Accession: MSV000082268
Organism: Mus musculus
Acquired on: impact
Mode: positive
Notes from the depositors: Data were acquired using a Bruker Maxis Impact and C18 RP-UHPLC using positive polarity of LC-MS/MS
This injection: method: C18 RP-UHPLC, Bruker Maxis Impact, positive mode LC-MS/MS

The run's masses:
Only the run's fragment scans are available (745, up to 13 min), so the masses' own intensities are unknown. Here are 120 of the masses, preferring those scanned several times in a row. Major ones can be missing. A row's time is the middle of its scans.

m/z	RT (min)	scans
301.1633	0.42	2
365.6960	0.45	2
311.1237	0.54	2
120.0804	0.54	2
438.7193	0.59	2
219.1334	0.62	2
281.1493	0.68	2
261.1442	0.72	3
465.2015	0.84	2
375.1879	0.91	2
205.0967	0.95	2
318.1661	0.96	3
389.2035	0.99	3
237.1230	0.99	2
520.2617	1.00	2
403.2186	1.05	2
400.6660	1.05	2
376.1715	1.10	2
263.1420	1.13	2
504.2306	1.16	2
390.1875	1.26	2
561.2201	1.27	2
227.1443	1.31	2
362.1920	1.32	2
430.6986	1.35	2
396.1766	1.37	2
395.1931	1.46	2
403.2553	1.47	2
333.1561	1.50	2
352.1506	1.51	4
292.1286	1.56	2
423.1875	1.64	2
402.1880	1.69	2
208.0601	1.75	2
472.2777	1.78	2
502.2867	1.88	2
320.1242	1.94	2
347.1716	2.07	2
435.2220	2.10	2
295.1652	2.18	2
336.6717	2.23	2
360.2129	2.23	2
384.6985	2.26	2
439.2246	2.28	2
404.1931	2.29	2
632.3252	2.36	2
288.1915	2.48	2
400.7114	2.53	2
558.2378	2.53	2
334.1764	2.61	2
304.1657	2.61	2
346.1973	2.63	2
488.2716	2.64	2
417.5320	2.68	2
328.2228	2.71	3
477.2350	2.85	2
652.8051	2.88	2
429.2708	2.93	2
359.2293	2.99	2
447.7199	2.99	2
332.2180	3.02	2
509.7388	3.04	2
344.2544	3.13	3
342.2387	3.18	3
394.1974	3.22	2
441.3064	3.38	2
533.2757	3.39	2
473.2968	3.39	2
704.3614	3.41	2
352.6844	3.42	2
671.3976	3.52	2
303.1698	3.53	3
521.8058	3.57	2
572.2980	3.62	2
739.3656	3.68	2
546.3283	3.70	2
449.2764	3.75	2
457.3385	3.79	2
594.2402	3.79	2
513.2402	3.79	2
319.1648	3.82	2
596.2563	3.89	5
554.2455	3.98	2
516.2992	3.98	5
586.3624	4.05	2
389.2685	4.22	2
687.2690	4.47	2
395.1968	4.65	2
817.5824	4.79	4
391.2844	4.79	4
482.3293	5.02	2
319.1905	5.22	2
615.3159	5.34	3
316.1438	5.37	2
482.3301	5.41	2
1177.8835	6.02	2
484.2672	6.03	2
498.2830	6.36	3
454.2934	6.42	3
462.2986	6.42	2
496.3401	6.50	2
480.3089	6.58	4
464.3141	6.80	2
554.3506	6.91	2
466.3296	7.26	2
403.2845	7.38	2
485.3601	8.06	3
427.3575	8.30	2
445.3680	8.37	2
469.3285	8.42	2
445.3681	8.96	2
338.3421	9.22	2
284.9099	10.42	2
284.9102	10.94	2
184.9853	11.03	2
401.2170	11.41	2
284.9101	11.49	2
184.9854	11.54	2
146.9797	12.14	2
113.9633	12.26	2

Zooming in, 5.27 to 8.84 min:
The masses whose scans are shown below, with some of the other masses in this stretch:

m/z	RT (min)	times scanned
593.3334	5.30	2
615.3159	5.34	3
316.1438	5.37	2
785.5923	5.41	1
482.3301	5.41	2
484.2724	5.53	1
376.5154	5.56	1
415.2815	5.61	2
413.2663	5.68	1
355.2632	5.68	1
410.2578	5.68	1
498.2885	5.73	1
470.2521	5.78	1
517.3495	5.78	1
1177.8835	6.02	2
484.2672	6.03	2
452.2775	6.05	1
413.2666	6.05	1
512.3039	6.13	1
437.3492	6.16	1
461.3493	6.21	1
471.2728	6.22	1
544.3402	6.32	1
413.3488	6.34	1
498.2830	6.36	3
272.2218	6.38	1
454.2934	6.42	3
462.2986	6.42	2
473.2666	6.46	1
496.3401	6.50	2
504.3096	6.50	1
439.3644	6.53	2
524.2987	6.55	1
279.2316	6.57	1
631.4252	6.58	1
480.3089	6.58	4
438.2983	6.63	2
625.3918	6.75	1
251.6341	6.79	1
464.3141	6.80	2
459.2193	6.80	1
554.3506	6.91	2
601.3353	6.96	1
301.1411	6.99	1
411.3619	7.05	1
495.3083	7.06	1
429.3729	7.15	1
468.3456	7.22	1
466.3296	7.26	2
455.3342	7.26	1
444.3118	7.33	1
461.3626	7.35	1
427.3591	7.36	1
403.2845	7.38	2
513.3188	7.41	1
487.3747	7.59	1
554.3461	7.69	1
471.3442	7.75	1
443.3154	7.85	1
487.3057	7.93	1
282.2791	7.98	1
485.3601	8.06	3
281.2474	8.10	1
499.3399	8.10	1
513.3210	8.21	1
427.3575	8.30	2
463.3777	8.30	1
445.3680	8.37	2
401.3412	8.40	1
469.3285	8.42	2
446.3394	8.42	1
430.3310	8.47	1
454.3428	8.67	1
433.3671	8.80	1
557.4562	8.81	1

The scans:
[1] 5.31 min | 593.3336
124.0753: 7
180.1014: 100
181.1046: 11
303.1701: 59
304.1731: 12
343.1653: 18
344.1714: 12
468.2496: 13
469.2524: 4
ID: Tentatively Urobilinogen, CCC1=C(C)C(Cc2[nH]c(Cc3[nH]c(CC4NC(=O)C(C)=C4CC)c(C)c3CCC(=O)O)c(CCC(=O)O)c2C)NC1=O (C33H44N4O6, [M+H]+). Likely class: Tetrapyrroles and derivatives.
Structure candidates for C33H44N4O6 [M+H]+, most likely first: Urobilinogen, CCC1=C(C)C(Cc2[nH]c(Cc3[nH]c(CC4NC(=O)C(C)=C4CC)c(C)c3CCC(=O)O)c(CCC(=O)O)c2C)NC1=O: 65%; CCC1=C(C)C(Cc2[nH]c(Cc3[nH]c(CC4NC(=O)C(CC)=C4C)c(C)c3CCC(=O)O)c(CCC(=O)O)c2C)NC1=O: 6%; not listed: 29%
Peak assignments: m/z 124.0753 C7H10NO+; m/z 180.1014 C10H14NO2+; m/z 303.1701 C17H23N2O3+; m/z 343.1653 C19H23N2O4+; m/z 344.1714 C19H24N2O4+•

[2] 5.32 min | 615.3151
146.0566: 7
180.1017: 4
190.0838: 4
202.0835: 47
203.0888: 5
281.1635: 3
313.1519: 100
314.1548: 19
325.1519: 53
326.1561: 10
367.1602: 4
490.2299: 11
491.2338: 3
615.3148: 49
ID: Appears at about the same time as scan 1, and together they fit one molecule, C33H44N4O6, as [M+H]+ there and [M+Na]+ here. [M+Na]+ of C33H44N4O6, probably Urobilinogen, CCC1=C(C)C(Cc2[nH]c(Cc3[nH]c(CC4NC(=O)C(C)=C4CC)c(C)c3CCC(=O)O)c(CCC(=O)O)c2C)NC1=O. Likely class: Tetrapyrroles and derivatives.
Structure candidates for C33H44N4O6 [M+Na]+, most likely first: Urobilinogen, CCC1=C(C)C(Cc2[nH]c(Cc3[nH]c(CC4NC(=O)C(C)=C4CC)c(C)c3CCC(=O)O)c(CCC(=O)O)c2C)NC1=O: 72%; CCC1=C(C)C(Cc2[nH]c(Cc3[nH]c(CC4NC(=O)C(CC)=C4C)c(C)c3CCC(=O)O)c(CCC(=O)O)c2C)NC1=O: 8%; not listed: 20%
Peak assignments: m/z 180.1017 C10H14NO2+; m/z 190.0838 C9H13NNaO2+; m/z 202.0835 C10H13NNaO2+; m/z 313.1519 C16H22N2NaO3+; m/z 325.1519 C17H22N2NaO3+; m/z 490.2299 C26H33N3NaO5+; m/z 615.3148 precursor

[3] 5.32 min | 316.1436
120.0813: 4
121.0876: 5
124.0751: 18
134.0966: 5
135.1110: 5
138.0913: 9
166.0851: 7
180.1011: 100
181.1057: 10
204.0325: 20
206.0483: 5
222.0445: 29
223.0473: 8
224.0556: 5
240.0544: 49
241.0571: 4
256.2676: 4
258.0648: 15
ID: Likely calcium adduct ion: CaC13H26NO5+.

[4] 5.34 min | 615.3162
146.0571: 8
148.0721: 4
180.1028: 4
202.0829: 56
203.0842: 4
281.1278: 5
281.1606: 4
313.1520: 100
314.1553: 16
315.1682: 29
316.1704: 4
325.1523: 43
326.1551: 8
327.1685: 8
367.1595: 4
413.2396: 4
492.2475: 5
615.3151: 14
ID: Comes out with scan 1, and the two masses fit one molecule, C33H44N4O6, as [M+H]+ there and [M+Na]+ here. Tentatively Urobilinogen, CCC1=C(C)C(Cc2[nH]c(Cc3[nH]c(CC4NC(=O)C(C)=C4CC)c(C)c3CCC(=O)O)c(CCC(=O)O)c2C)NC1=O (C33H44N4O6, [M+Na]+). Likely class: Tetrapyrroles and derivatives.
Structure candidates for C33H44N4O6 [M+Na]+, most likely first: Urobilinogen, CCC1=C(C)C(Cc2[nH]c(Cc3[nH]c(CC4NC(=O)C(C)=C4CC)c(C)c3CCC(=O)O)c(CCC(=O)O)c2C)NC1=O: 56%; CCC1=C(C)C(Cc2[nH]c(Cc3[nH]c(CC4NC(=O)C(CC)=C4C)c(C)c3CCC(=O)O)c(CCC(=O)O)c2C)NC1=O: 16%; not listed: 28%
Peak assignments: m/z 146.0571 C7H9NNaO+; m/z 202.0829 C10H13NNaO2+; m/z 281.1278 C17H17N2O2+; m/z 313.1520 C16H22N2NaO3+; m/z 325.1523 C17H22N2NaO3+; m/z 327.1685 C19H23N2O3+

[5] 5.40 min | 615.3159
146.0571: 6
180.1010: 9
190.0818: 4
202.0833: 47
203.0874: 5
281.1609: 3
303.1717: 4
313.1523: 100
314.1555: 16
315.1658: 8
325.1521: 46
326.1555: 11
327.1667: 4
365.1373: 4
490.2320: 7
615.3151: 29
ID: Elutes with scan 1, and the two masses fit one molecule, C33H44N4O6, as [M+H]+ there and [M+Na]+ here. Tentatively Urobilinogen, CCC1=C(C)C(Cc2[nH]c(Cc3[nH]c(CC4NC(=O)C(C)=C4CC)c(C)c3CCC(=O)O)c(CCC(=O)O)c2C)NC1=O (C33H44N4O6, [M+Na]+). Likely class: Tetrapyrroles and derivatives.
Structure candidates for C33H44N4O6 [M+Na]+, most likely first: Urobilinogen, CCC1=C(C)C(Cc2[nH]c(Cc3[nH]c(CC4NC(=O)C(C)=C4CC)c(C)c3CCC(=O)O)c(CCC(=O)O)c2C)NC1=O: 57%; CCC1=C(C)C(Cc2[nH]c(Cc3[nH]c(CC4NC(=O)C(CC)=C4C)c(C)c3CCC(=O)O)c(CCC(=O)O)c2C)NC1=O: 16%; not listed: 27%
Peak assignments: m/z 146.0571 C7H9NNaO+; m/z 180.1010 C10H14NO2+; m/z 202.0833 C10H13NNaO2+; m/z 313.1523 C16H22N2NaO3+; m/z 325.1521 C17H22N2NaO3+; m/z 615.3151 precursor

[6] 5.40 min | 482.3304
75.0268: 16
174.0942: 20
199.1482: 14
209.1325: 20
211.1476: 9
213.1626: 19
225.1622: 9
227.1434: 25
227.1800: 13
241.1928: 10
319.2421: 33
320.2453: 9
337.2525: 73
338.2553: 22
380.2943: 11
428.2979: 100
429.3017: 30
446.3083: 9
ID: Tentatively CSCCNC(=O)CCC(C)C1CCC2C3C(O)CC4CC(O)CCC4(C)C3CC(O)C12C (C27H47NO4S, [M+H]+). Likely class: Steroids and steroid derivatives.
Structure candidates for C27H47NO4S [M+H]+, most likely first: CSCCNC(=O)CCC(C)C1CCC2C3C(O)CC4CC(O)CCC4(C)C3CC(O)C12C: 53%; CSCCNC(=O)CCC(C)C1CCC2C3C(O)C(O)C4CC(O)CCC4(C)C3CCC12C: 9%; not listed: 38%
Peak assignments: m/z 75.0268 C3H7S+; m/z 174.0942 C8H16NOS+; m/z 199.1482 C15H19+; m/z 209.1325 C16H17+; m/z 211.1476 C16H19+; m/z 213.1626 C16H21+; m/z 225.1622 C17H21+; m/z 319.2421 C24H31+; m/z 337.2525 C24H33O+; m/z 380.2943 C26H38NO+; m/z 428.2979 C27H42NOS+ (3 H2O lost); m/z 446.3083 C27H44NO2S+ (2 H2O lost)

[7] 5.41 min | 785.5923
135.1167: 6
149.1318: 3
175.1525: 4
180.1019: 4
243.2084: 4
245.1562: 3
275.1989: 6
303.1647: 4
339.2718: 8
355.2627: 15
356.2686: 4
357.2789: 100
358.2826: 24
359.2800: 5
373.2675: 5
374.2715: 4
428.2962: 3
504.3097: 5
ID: Likely ChenoDeoxyCholic acid, CC(CCC(=O)O)C1CCC2C3C(O)CC4CC(O)CCC4(C)C3CCC12C or a close isomer (C24H40O4, [2M+H]+). This ion alone may not settle the call.
Peak assignments: m/z 135.1167 C10H15+; m/z 275.1989 C18H27O2+; m/z 355.2627 C24H35O2+; m/z 357.2789 C24H37O2+

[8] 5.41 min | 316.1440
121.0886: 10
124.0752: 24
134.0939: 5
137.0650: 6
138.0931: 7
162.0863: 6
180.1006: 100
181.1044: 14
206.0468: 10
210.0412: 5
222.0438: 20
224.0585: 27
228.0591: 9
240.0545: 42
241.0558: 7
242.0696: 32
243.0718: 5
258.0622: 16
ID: Likely calcium adduct ion: CaC13H26NO5+.

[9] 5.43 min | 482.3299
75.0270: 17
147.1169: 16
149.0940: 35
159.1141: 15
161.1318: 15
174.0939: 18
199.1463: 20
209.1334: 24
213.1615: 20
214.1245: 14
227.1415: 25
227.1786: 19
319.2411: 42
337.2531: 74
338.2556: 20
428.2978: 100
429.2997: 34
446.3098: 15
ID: Tentatively CSCCNC(=O)CCC(C)C1CCC2C3C(O)CC4CC(O)CCC4(C)C3CC(O)C12C (C27H47NO4S, [M+H]+).

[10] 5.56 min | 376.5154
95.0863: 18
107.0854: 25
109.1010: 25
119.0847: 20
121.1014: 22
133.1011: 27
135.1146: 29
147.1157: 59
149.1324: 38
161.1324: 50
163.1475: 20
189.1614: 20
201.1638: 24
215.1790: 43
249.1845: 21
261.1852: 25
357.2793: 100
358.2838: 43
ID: By mass alone: 163.1475 C12H19+, 161.1324 C12H17+, 149.1324 C11H17+, 133.1011 C10H13+, 121.1014 C9H13+, 119.0847 C9H11+, 109.1010 C8H13+, 107.0854 C8H11+. No formula scored well. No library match.

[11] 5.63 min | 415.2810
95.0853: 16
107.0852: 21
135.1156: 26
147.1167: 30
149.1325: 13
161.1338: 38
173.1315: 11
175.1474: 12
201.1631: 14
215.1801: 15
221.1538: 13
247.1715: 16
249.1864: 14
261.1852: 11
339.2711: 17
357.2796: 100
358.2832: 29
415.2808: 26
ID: Ion formula C24H40NaO4+; adduct and structure open.

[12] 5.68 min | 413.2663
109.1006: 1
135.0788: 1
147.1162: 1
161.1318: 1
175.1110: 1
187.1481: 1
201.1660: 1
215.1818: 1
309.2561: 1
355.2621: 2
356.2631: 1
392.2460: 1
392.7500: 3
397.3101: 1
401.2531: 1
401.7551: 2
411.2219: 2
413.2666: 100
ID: Ion formula C24H38NaO4+; adduct and structure open.

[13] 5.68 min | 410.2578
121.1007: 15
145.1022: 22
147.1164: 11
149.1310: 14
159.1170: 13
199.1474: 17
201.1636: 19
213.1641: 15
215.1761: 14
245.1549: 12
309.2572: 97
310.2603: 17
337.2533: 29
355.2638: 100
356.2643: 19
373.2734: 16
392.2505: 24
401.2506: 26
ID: By mass alone: 159.1170 C12H15+, 147.1164 C11H15+, 121.1007 C9H13+. No formula scored well. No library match.

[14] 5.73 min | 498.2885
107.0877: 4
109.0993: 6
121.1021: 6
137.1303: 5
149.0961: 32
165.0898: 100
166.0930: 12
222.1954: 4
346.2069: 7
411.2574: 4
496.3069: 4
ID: Ion formula C26H44NO6S+; adduct and structure open. Likely class: Prenol lipids. This scan alone may not settle the call.
Peak assignments: m/z 149.0961 C10H13O+; m/z 165.0898 C10H13O2+

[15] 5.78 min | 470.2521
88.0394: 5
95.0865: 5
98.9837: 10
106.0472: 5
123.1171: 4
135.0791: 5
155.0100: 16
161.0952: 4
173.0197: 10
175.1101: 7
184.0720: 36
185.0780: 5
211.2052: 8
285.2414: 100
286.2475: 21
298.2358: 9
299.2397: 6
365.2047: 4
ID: Likely the lipid LPS 14:0 (C20H40NO9P, [M+H]+).
Peak assignments: m/z 88.0394 C3H6NO2+; m/z 98.9837 H4O4P+; m/z 123.1171 C9H15+; m/z 135.0791 C9H11O+; m/z 155.0100 C3H8O5P+; m/z 161.0952 C11H13O+; m/z 173.0197 C3H10O6P+; m/z 184.0720 C5H15NO4P+; m/z 211.2052 C14H27O+; m/z 285.2414 C17H33O3+; m/z 298.2358 C17H32NO3+

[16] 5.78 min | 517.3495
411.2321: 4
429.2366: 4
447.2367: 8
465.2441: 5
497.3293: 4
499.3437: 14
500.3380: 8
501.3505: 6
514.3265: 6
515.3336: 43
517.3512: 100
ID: Ion formula probably C29H50NaO6+.

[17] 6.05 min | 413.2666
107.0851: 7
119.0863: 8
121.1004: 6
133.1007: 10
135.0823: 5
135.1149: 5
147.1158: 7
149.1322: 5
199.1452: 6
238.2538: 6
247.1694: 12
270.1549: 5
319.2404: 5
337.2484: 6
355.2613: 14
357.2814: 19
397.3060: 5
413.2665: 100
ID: Likely formula C24H38O4 ([M+Na]+, ion C24H38NaO4+). Likely class: Steroids and steroid derivatives.
Peak assignments: m/z 107.0851 C8H11+; m/z 121.1004 C9H13+; m/z 133.1007 C10H13+; m/z 147.1158 C11H15+; m/z 149.1322 C11H17+; m/z 247.1694 C16H23O2+; m/z 319.2404 C24H31+; m/z 337.2484 C22H34NaO+ (C2H4O3 lost); m/z 355.2613 C24H35O2+; m/z 413.2665 precursor

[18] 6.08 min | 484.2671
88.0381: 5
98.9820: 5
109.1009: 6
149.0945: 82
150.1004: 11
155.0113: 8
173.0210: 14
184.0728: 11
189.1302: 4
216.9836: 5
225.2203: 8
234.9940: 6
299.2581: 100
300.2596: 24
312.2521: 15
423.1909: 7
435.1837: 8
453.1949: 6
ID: A weak lead: LPS 15:0, C21H42NO9P, [M+H]+. This scan alone may not settle the call.
Peak assignments: m/z 109.1009 C8H13+; m/z 173.0210 C3H10O6P+; m/z 184.0728 C5H15NO4P+; m/z 225.2203 C15H29O+; m/z 299.2581 C18H35O3+; m/z 312.2521 C18H34NO3+

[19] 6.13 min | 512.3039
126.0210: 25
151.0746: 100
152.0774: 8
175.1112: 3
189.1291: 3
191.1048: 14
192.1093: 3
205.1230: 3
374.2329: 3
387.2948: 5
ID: Likely formula C27H45NO6S ([M+H]+, ion C27H46NO6S+).
Structure candidates for C27H45NO6S [M+H]+, most likely first: Cc1c(O)cc2c(c1C)OC(C)(CCCC(C)CCCC(C)CCC(=O)NCCS(=O)(=O)O)CC2 (in silico): 17%; not listed: 83%
Peak assignments: m/z 126.0210 C2H8NO3S+; m/z 151.0746 C9H11O2+

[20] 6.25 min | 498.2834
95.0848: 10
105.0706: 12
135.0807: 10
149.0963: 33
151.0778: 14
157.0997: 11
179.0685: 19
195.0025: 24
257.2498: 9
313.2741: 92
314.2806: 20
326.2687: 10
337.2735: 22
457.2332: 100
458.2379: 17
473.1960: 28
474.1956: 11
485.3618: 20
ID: Ion formula C22H45NO9P+; adduct and structure open. This scan alone may not settle the call.

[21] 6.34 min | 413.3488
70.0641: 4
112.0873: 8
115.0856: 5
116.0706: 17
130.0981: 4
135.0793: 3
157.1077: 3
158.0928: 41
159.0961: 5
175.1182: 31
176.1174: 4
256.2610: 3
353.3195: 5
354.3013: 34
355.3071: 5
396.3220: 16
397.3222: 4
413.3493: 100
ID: [M+H]+ of C16:0 N-Acyl Arginine (C22H44N4O3); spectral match. CCCCCCCCCCCCCCCC(=O)NC(CCCN=C(N)N)C(=O)O The spectrum does not place double bonds or branches.
Peak assignments: m/z 112.0873 C5H10N3+; m/z 115.0856 C5H11N2O+; m/z 116.0706 C5H10NO2+; m/z 157.1077 C6H13N4O+; m/z 158.0928 C6H12N3O2+; m/z 175.1182 C6H15N4O2+; m/z 176.1174 C10H14N3+; m/z 396.3220 C22H42N3O3+ (NH3 lost); m/z 413.3493 precursor

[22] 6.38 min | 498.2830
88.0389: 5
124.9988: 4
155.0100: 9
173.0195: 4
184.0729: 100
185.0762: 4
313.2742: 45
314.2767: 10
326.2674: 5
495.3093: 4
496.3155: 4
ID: A weak lead: LPS 16:0, C22H44NO9P, [M+H]+.
Peak assignments: m/z 88.0389 C3H6NO2+; m/z 155.0100 C3H8O5P+; m/z 184.0729 C5H15NO4P+; m/z 326.2674 C19H36NO3+

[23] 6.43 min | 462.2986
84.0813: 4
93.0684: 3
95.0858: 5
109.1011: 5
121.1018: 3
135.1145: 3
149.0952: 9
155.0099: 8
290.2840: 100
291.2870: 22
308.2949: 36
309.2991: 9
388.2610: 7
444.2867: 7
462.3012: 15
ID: Likely the lipid LPE O-18:3 (C23H44NO6P, [M+H]+).
Peak assignments: m/z 84.0813 C5H10N+; m/z 95.0858 C7H11+; m/z 109.1011 C8H13+; m/z 149.0952 C10H13O+; m/z 155.0099 C3H8O5P+; m/z 290.2840 C20H36N+; m/z 308.2949 C20H38NO+; m/z 388.2610 C20H39NO4P+ (C3H6O2 lost); m/z 444.2867 C23H43NO5P+ (H2O lost); m/z 462.3012 precursor

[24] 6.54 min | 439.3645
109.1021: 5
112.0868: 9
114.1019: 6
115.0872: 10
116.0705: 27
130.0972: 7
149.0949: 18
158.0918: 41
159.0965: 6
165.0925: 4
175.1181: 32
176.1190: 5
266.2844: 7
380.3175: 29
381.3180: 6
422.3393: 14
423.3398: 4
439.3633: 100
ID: Likely the lipid FA 18:1 amide of arginine (C24H46N4O3, [M+H]+).
Peak assignments: m/z 112.0868 C5H10N3+; m/z 114.1019 C5H12N3+; m/z 115.0872 C5H11N2O+; m/z 116.0705 C5H10NO2+; m/z 130.0972 C5H12N3O+; m/z 149.0949 C10H13O+; m/z 158.0918 C6H12N3O2+; m/z 175.1181 C6H15N4O2+; m/z 266.2844 C18H36N+; m/z 439.3633 precursor

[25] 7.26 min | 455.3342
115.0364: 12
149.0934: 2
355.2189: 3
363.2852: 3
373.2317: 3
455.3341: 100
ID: Ion formula C24H48NaO6+; adduct and structure open.
Peak assignments: m/z 115.0364 C3H8NaO3+; m/z 149.0934 C8H14NaO+; m/z 363.2852 C21H40NaO3+ (C3H8O3 lost); m/z 455.3341 precursor

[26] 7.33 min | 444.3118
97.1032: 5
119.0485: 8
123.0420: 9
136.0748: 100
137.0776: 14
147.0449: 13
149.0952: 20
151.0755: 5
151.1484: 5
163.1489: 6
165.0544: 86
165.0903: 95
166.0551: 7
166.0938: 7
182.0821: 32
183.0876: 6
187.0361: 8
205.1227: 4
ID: A weak lead: FA 18:2 amide of tyrosine, C27H41NO4, [M+H]+.
Peak assignments: m/z 119.0485 C8H7O+; m/z 136.0748 C8H10NO+; m/z 149.0952 C10H13O+; m/z 151.0755 C9H11O2+; m/z 151.1484 C11H19+; m/z 165.0544 C9H9O3+; m/z 165.0903 C10H13O2+; m/z 205.1227 C13H17O2+

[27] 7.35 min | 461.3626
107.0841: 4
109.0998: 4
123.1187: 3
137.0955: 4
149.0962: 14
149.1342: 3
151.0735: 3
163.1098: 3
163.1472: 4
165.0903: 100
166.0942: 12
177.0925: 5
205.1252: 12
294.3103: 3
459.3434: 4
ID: Ion formula C29H49O4+; adduct and structure open. This ion alone may not settle the call.
Peak assignments: m/z 149.0962 C10H13O+; m/z 165.0903 C10H13O2+

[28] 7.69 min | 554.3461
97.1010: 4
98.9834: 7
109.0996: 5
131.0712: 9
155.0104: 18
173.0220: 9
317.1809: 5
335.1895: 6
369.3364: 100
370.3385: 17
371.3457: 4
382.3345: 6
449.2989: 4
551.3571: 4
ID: Ion formula C26H53NO9P+; adduct and structure open. Likely class: Glycerophospholipids.
Peak assignments: m/z 98.9834 H4O4P+; m/z 155.0104 C3H8O5P+; m/z 369.3364 C23H45O3+

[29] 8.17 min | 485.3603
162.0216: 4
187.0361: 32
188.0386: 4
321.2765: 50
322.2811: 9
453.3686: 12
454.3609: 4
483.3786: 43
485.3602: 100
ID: Likely formula C29H50O4 ([M+Na]+, ion C29H50NaO4+). Likely class: Prenol lipids. This ion alone may not settle the call.
Peak assignments: m/z 187.0361 C9H8NaO3+; m/z 321.2765 C19H38NaO2+; m/z 485.3602 precursor

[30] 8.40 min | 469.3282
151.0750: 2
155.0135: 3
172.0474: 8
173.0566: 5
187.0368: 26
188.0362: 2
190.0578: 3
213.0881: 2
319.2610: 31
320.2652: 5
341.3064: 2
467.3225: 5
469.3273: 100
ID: Ion formula probably C28H46NaO4+. This ion alone may not settle the call.
Peak assignments: m/z 151.0750 C9H11O2+; m/z 173.0566 C9H10NaO2+; m/z 187.0368 C9H8NaO3+; m/z 213.0881 C12H14NaO2+

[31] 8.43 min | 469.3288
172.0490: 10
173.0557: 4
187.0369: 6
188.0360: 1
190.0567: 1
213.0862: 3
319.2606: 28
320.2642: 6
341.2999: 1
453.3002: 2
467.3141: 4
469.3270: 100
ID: Ion formula C28H46NaO4+; adduct and structure open. This ion alone may not settle the call.
Peak assignments: m/z 172.0490 C9H9NaO2+•; m/z 187.0369 C9H8NaO3+; m/z 319.2606 C19H36NaO2+; m/z 469.3270 precursor

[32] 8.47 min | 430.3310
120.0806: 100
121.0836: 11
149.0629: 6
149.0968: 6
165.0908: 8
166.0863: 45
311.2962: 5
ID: Likely formula C27H43NO3 ([M+H]+, ion C27H44NO3+).
Peak assignments: m/z 165.0908 C10H13O2+; m/z 166.0863 C9H12NO2+

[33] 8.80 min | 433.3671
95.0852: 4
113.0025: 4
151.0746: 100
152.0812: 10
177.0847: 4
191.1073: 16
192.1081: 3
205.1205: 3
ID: Tentative formulas, best first: C28H49O3+ 0.72. If right, neutral C28H48O3, [M+H]+. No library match.

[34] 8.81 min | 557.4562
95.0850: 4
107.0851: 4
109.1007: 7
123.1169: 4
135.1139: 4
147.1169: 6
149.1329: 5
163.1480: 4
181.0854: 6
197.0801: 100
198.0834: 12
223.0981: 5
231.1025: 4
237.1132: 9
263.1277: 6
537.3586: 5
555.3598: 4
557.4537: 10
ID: Ion formula probably C36H61O4+.
Peak assignments: m/z 109.1007 C8H13+; m/z 147.1169 C11H15+; m/z 149.1329 C11H17+; m/z 163.1480 C12H19+; m/z 181.0854 C10H13O3+; m/z 197.0801 C10H13O4+; m/z 263.1277 C15H19O4+; m/z 557.4537 precursor

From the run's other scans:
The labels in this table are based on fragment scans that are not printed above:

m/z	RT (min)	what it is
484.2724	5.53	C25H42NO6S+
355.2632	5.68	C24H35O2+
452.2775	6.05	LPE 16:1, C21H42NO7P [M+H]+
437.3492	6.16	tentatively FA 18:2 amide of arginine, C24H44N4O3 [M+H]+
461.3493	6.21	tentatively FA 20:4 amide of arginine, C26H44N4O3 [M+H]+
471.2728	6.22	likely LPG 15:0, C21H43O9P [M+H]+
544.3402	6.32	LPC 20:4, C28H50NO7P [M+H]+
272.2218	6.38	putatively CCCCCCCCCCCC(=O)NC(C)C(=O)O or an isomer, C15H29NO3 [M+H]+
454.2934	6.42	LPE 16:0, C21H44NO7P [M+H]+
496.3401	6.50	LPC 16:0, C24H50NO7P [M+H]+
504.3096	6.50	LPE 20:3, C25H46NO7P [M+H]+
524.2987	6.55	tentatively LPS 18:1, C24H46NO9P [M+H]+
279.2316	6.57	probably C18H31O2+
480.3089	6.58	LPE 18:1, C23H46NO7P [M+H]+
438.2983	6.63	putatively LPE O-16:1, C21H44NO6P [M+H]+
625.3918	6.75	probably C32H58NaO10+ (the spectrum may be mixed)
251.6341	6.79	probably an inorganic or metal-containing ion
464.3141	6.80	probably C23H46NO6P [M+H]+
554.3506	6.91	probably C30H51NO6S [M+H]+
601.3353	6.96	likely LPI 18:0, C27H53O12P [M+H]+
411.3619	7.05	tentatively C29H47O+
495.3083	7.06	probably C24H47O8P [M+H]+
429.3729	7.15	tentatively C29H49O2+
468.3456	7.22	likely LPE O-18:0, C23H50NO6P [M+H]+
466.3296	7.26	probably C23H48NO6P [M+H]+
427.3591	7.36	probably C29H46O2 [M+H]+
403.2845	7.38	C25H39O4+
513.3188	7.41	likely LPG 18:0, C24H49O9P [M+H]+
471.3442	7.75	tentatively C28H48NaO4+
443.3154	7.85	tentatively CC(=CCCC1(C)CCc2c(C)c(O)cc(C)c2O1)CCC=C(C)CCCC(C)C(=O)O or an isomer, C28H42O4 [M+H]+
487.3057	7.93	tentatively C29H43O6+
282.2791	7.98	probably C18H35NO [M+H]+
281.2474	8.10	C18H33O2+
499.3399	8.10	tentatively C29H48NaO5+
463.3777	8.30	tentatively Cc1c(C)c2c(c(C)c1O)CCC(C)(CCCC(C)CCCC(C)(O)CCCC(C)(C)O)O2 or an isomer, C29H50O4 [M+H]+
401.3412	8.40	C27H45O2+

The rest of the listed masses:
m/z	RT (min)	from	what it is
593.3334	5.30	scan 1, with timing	probably [M+H]+ of the molecule that gives 615.3159 (likely Urobilinogen)
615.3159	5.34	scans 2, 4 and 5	likely Urobilinogen, C33H44N4O6 [M+Na]+
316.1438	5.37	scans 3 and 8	probably a calcium adduct ion
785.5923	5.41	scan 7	likely ChenoDeoxyCholic acid or an isomer, C24H40O4 [2M+H]+
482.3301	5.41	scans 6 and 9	tentatively CSCCNC(=O)CCC(C)C1CCC2C3C(O)CC4CC(O)CCC4(C)C3CC(O)C12C, C27H47NO4S [M+H]+
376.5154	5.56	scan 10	unlabelled
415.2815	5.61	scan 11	probably C24H40NaO4+
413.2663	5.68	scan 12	probably C24H38NaO4+
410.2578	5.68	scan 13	unlabelled
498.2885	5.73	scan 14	probably C26H44NO6S+
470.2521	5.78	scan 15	likely LPS 14:0, C20H40NO9P [M+H]+
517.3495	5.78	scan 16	tentatively C29H50NaO6+
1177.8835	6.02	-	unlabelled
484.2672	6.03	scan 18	tentatively LPS 15:0, C21H42NO9P [M+H]+
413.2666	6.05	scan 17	probably C24H38O4 [M+Na]+
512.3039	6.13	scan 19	probably C27H45NO6S [M+H]+
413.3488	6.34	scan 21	putatively C16:0 N-Acyl Arginine or an isomer, C22H44N4O3 [M+H]+
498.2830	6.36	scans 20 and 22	tentatively LPS 16:0, C22H44NO9P [M+H]+
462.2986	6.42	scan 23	likely LPE O-18:3, C23H44NO6P [M+H]+
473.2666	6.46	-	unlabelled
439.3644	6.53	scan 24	likely FA 18:1 amide of arginine, C24H46N4O3 [M+H]+
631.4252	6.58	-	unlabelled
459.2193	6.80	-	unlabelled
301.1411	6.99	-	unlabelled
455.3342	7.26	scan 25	C24H48NaO6+
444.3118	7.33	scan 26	tentatively FA 18:2 amide of tyrosine, C27H41NO4 [M+H]+
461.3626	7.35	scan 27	probably C29H49O4+
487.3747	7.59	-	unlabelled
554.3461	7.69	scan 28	C26H53NO9P+
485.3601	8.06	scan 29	probably C29H50O4 [M+Na]+
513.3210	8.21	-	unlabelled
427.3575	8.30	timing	probably [M+H-2H2O]+ of the molecule that gives 463.3777 (C29H50O4)
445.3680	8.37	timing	probably [M+H-H2O]+ of the molecule that gives 463.3777 (C29H50O4)
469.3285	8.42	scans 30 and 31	tentatively C28H46NaO4+
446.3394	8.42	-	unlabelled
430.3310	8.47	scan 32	probably C27H43NO3 [M+H]+
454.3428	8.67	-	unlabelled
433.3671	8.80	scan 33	unlabelled
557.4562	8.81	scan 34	tentatively C36H61O4+

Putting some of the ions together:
- At 5.34 min, 2 masses probably come from one molecule, likely Urobilinogen (C33H44N4O6): 615.3159 [M+Na]+ and 593.3334 [M+H]+.
- At 8.30 min, 3 masses probably come from one molecule, tentatively Cc1c(C)c2c(c(C)c1O)CCC(C)(CCCC(C)CCCC(C)(O)CCCC(C)(C)O)O2 or an isomer (C29H50O4): 463.3777 [M+H]+, 445.3680 [M+H-H2O]+ and 427.3575 [M+H-2H2O]+.